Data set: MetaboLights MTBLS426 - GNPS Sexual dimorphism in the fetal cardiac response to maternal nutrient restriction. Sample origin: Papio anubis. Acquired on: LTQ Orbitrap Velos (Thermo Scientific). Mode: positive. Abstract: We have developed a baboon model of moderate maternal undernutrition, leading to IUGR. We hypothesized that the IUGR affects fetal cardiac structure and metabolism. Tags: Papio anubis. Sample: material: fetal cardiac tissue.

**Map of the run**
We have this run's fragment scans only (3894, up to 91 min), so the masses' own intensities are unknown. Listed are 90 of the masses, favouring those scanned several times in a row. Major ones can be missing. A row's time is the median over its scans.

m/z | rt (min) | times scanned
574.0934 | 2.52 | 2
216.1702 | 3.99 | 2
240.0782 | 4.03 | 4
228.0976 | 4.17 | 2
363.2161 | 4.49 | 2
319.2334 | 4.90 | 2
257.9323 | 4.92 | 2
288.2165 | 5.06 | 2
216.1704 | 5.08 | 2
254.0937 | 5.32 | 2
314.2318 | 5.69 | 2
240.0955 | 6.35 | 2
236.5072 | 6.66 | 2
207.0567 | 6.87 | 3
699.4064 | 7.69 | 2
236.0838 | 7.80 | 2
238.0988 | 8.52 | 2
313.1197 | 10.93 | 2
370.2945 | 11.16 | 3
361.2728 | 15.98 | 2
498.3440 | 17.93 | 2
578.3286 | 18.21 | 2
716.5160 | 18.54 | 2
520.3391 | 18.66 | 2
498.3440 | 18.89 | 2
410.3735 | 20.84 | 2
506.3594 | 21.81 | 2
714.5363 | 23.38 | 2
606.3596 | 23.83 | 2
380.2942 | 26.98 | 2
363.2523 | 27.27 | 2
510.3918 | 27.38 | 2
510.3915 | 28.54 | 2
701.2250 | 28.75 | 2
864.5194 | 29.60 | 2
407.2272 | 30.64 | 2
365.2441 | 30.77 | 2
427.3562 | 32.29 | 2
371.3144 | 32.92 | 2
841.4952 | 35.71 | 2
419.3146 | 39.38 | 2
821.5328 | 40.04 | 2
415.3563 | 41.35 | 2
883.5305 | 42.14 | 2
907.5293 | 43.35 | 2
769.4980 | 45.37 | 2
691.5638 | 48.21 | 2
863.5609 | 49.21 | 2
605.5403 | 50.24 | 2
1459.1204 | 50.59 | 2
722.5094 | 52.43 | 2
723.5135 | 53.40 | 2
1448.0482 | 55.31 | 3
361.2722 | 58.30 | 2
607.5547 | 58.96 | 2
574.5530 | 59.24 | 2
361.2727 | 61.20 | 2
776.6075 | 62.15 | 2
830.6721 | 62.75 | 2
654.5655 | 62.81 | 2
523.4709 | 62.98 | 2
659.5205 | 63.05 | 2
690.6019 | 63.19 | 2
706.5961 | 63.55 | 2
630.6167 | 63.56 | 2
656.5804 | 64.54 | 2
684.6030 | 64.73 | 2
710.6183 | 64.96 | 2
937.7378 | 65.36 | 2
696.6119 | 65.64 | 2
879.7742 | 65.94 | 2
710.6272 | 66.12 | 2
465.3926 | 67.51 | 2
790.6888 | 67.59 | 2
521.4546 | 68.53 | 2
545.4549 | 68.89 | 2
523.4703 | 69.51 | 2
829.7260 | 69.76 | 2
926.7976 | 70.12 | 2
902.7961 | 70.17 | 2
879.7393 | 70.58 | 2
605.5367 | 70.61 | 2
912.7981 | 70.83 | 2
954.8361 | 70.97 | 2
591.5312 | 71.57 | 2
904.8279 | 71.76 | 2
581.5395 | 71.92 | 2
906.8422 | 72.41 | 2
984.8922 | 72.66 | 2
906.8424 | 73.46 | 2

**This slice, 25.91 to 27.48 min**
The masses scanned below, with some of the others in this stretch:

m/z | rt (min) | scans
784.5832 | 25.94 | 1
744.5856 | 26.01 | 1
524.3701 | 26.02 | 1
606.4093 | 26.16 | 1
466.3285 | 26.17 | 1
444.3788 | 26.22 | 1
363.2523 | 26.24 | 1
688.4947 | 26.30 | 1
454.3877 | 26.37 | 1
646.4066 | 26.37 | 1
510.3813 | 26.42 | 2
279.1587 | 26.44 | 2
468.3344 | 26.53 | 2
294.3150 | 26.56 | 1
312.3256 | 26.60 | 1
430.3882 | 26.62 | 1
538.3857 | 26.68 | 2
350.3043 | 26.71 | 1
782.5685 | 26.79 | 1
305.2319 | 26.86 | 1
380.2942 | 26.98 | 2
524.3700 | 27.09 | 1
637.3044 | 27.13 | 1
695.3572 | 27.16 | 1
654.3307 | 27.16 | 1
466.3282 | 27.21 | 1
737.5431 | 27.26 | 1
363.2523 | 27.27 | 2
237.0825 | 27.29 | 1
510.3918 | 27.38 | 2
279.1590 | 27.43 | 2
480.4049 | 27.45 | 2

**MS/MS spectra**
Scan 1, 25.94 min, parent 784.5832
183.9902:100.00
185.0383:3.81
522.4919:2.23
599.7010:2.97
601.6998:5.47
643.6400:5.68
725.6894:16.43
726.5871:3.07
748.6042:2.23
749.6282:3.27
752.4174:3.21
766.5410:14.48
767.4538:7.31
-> Tentative composition C44H83NO8P+.

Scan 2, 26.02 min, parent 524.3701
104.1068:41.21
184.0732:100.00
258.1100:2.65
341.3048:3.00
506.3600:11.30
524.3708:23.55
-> Lipid: LPC 18:0 (C26H54NO7P, [M+H]+).
Annotated peaks:
- 104.1068 = C5H14NO+
- 184.0732 = C5H15NO4P+
- 506.3600 = C26H53NO6P+ loss of H2O
- 524.3708 = precursor

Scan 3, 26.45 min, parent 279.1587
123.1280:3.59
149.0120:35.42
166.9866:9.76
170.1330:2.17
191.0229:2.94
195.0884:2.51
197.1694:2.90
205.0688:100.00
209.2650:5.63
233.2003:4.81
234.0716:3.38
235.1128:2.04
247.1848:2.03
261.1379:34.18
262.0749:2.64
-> Ion formula C16H23O4+; adduct and structure open. A better scan would help confirm this. Some main peaks are unassigned, so the spectrum may be mixed.

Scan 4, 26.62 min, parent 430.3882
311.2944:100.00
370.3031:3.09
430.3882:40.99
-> Ion formula C25H52NO4+; adduct and structure open. (p = 0.91).
Annotated peaks:
- 311.2944 = C20H39O2+
- 430.3882 = precursor

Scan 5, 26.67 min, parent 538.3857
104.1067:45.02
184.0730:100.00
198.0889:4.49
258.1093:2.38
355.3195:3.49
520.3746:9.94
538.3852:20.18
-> [M+H]+ of LPC 19:0, C27H56NO7P (rule-based lipid annotation).
Annotated peaks:
- 104.1067 = C5H14NO+
- 184.0730 = C5H15NO4P+
- 198.0889 = C6H17NO4P+
- 520.3746 = C27H55NO6P+ loss of H2O
- 538.3852 = precursor

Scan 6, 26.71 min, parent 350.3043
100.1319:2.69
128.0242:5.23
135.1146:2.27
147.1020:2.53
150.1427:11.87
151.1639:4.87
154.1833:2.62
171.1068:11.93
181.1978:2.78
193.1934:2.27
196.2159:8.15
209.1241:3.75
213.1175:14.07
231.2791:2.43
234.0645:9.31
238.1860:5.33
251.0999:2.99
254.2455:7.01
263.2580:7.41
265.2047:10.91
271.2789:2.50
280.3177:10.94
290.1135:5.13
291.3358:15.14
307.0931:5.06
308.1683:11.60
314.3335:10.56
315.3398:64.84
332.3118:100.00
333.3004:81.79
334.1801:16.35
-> Tentative composition C22H40NO2+. Some main peaks are unassigned, so the spectrum may be mixed.

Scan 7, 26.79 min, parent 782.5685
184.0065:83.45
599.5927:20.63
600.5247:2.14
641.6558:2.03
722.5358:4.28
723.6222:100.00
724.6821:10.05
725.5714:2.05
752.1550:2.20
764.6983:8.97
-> Tentative composition C44H81NO8P+. A better scan would help confirm this. Some main peaks are unassigned, so the spectrum may be mixed.

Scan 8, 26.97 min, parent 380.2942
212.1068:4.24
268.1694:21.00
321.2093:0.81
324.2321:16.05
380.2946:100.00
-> C26H38NO+; most likely C26H37NO as [M+H]+. No structure assigned. (p = 0.92).
Annotated peaks:
- 212.1068 = C14H14NO+
- 268.1694 = C18H22NO+
- 324.2321 = C22H30NO+ loss of C4H8
- 380.2946 = precursor
Chance of each structure for C26H37NO [M+H]+:
- 22% 2-phenyl-N-(2,4,6-tritert-butylphenyl)acetamide, CC(C)(C)c1cc(C(C)(C)C)c(NC(=O)Cc2ccccc2)c(C(C)(C)C)c1
- 4% Cc1ccc(C(=O)Nc2c(C(C)(C)C)cc(C(C)(C)C)cc2C(C)(C)C)cc1 (in silico)
- 74% none of these

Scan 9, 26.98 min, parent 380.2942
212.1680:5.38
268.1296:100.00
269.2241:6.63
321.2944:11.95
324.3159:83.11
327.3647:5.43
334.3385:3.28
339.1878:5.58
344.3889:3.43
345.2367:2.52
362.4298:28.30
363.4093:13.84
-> Ion formula C26H38NO+; adduct and structure open. A better scan would help confirm this. Some main peaks are unassigned, so the spectrum may be mixed.

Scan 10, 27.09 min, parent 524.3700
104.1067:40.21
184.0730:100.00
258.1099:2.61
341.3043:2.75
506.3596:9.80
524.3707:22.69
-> LPC 18:0, C26H54NO7P, [M+H]+; lysophosphatidylcholine by its class-specific fragments.
Annotated peaks:
- 104.1067 = C5H14NO+
- 184.0730 = C5H15NO4P+
- 506.3596 = C26H53NO6P+ loss of H2O
- 524.3707 = precursor

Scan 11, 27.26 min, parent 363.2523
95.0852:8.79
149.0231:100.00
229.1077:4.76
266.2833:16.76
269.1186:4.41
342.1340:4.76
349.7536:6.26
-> Tentatively Diheptyl phthalate, CCCCCCCOC(=O)c1ccccc1C(=O)OCCCCCCC or a related isomer (C22H34O4, [M+H]+). (p = 0.66). Likely class: Benzene and substituted derivatives.
Annotated peaks:
- 95.0852 = C7H11+
- 149.0231 = C8H5O3+
Chance of each structure for C22H34O4 [M+H]+:
- 30% Diheptyl phthalate, CCCCCCCOC(=O)c1ccccc1C(=O)OCCCCCCC
- 7% Diisoheptyl phthalate, CC(C)CCCCOC(=O)c1ccccc1C(=O)OCCCCC(C)C
- 63% none of these

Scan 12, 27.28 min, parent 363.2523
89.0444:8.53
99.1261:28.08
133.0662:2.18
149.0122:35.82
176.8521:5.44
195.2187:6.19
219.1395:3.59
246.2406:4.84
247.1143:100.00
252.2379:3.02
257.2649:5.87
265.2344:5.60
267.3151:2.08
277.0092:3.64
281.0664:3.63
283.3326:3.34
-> Ion formula C22H35O4+; adduct and structure open. A better scan would help confirm this. Some main peaks are unassigned, so the spectrum may be mixed.

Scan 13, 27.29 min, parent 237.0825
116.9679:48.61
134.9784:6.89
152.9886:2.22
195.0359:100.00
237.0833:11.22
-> Reads as inorganic or metal-containing ion. (p = 0.93)

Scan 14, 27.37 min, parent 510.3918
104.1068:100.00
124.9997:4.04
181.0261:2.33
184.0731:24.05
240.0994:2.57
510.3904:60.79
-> LPC O-18:0, C26H56NO6P, [M+H]+ (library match). (ether lysophosphatidylcholine).
Annotated peaks:
- 104.1068 = C5H14NO+
- 124.9997 = C2H6O4P+
- 181.0261 = C5H10O5P+
- 184.0731 = C5H15NO4P+
- 240.0994 = C8H19NO5P+
- 510.3904 = precursor

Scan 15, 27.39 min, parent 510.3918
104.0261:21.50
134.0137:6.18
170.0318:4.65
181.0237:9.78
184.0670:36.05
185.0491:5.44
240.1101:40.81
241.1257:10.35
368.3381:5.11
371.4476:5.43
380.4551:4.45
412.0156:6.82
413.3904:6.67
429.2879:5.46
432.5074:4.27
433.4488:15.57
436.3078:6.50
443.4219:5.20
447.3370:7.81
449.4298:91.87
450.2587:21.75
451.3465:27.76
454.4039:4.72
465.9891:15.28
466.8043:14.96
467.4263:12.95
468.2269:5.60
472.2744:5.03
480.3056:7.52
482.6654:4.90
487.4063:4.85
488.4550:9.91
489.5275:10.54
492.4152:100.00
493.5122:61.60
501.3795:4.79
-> Ion formula C26H57NO6P+; adduct and structure open. A better scan would help confirm this. Some main peaks are unassigned, so the spectrum may be mixed.

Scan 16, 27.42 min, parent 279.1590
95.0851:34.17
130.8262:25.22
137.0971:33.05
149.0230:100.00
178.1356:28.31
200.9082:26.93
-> C16H23O4+; most likely C16H22O4 as [M+H]+. No structure assigned. (p = 0.91). Likely class: Benzene and substituted derivatives.
Annotated peaks:
- 95.0851 = C7H11+
- 149.0230 = C8H5O3+
- 178.1356 = C12H18O+•
Chance of each structure for C16H22O4 [M+H]+:
- 30% Dibutyl phthalate, CCCCOC(=O)c1ccccc1C(=O)OCCCC
- 4% Diisobutyl phthalate, CC(C)COC(=O)c1ccccc1C(=O)OCC(C)C
- 66% none of these

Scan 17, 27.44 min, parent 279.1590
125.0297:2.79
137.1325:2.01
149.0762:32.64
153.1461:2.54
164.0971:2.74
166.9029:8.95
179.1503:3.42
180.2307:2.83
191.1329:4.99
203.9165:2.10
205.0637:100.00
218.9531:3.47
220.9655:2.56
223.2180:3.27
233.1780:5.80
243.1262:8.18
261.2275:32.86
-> Ion formula C16H23O4+; adduct and structure open. A better scan would help confirm this. Some main peaks are unassigned, so the spectrum may be mixed.

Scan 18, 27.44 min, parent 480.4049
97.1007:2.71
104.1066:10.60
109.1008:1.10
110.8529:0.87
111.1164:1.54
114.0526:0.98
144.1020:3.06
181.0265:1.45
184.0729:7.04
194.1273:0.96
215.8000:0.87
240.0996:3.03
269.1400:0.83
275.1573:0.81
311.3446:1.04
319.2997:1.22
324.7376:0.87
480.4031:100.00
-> Low-mass fragments fit 144.1020 C7H14NO2+, 111.1164 C8H15+, 109.1008 C8H13+, 104.1066 C5H14NO+, 97.1007 C7H13+. Commonly read as 104.1066 (choline), though other structures fit. Formula: undetermined. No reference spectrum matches.

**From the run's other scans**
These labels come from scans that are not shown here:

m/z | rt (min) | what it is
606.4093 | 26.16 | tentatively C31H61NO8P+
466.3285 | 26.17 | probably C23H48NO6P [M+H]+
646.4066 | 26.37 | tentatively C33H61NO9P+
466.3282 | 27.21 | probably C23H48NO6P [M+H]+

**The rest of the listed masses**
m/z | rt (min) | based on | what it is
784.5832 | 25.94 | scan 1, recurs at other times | tentatively C44H83NO8P+ (perhaps background, or a peak's tail)
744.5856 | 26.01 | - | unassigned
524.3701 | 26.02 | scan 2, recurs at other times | LPC 18:0, C26H54NO7P [M+H]+ (perhaps background, or a peak's tail)
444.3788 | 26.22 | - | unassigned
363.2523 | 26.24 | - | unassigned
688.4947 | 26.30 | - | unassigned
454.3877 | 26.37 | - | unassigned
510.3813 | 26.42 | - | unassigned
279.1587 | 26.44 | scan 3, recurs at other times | probably C16H23O4+ (the spectrum may be mixed) (perhaps background, or a peak's tail)
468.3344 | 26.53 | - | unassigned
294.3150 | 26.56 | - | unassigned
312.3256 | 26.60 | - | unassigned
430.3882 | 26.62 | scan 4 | C25H52NO4+
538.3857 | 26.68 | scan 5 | LPC 19:0, C27H56NO7P [M+H]+
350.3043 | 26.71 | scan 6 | tentatively C22H40NO2+ (the spectrum may be mixed)
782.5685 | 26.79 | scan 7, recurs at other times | tentatively C44H81NO8P+ (the spectrum may be mixed) (perhaps background, or a peak's tail)
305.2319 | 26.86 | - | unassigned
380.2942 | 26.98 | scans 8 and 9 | probably C26H37NO [M+H]+
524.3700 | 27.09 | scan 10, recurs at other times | LPC 18:0, C26H54NO7P [M+H]+ (perhaps background, or a peak's tail)
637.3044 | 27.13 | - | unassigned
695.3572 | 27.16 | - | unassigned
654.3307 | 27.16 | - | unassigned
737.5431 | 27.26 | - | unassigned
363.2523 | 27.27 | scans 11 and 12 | tentatively Diheptyl phthalate or an isomer, C22H34O4 [M+H]+, usually a lab contaminant
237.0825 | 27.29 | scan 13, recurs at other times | probably an inorganic or metal-containing ion (perhaps background, or a peak's tail)
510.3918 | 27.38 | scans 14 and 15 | putatively LPC O-18:0, C26H56NO6P [M+H]+
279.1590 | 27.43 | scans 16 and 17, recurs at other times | probably C16H22O4 [M+H]+ (perhaps background, or a peak's tail)
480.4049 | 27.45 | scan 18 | unassigned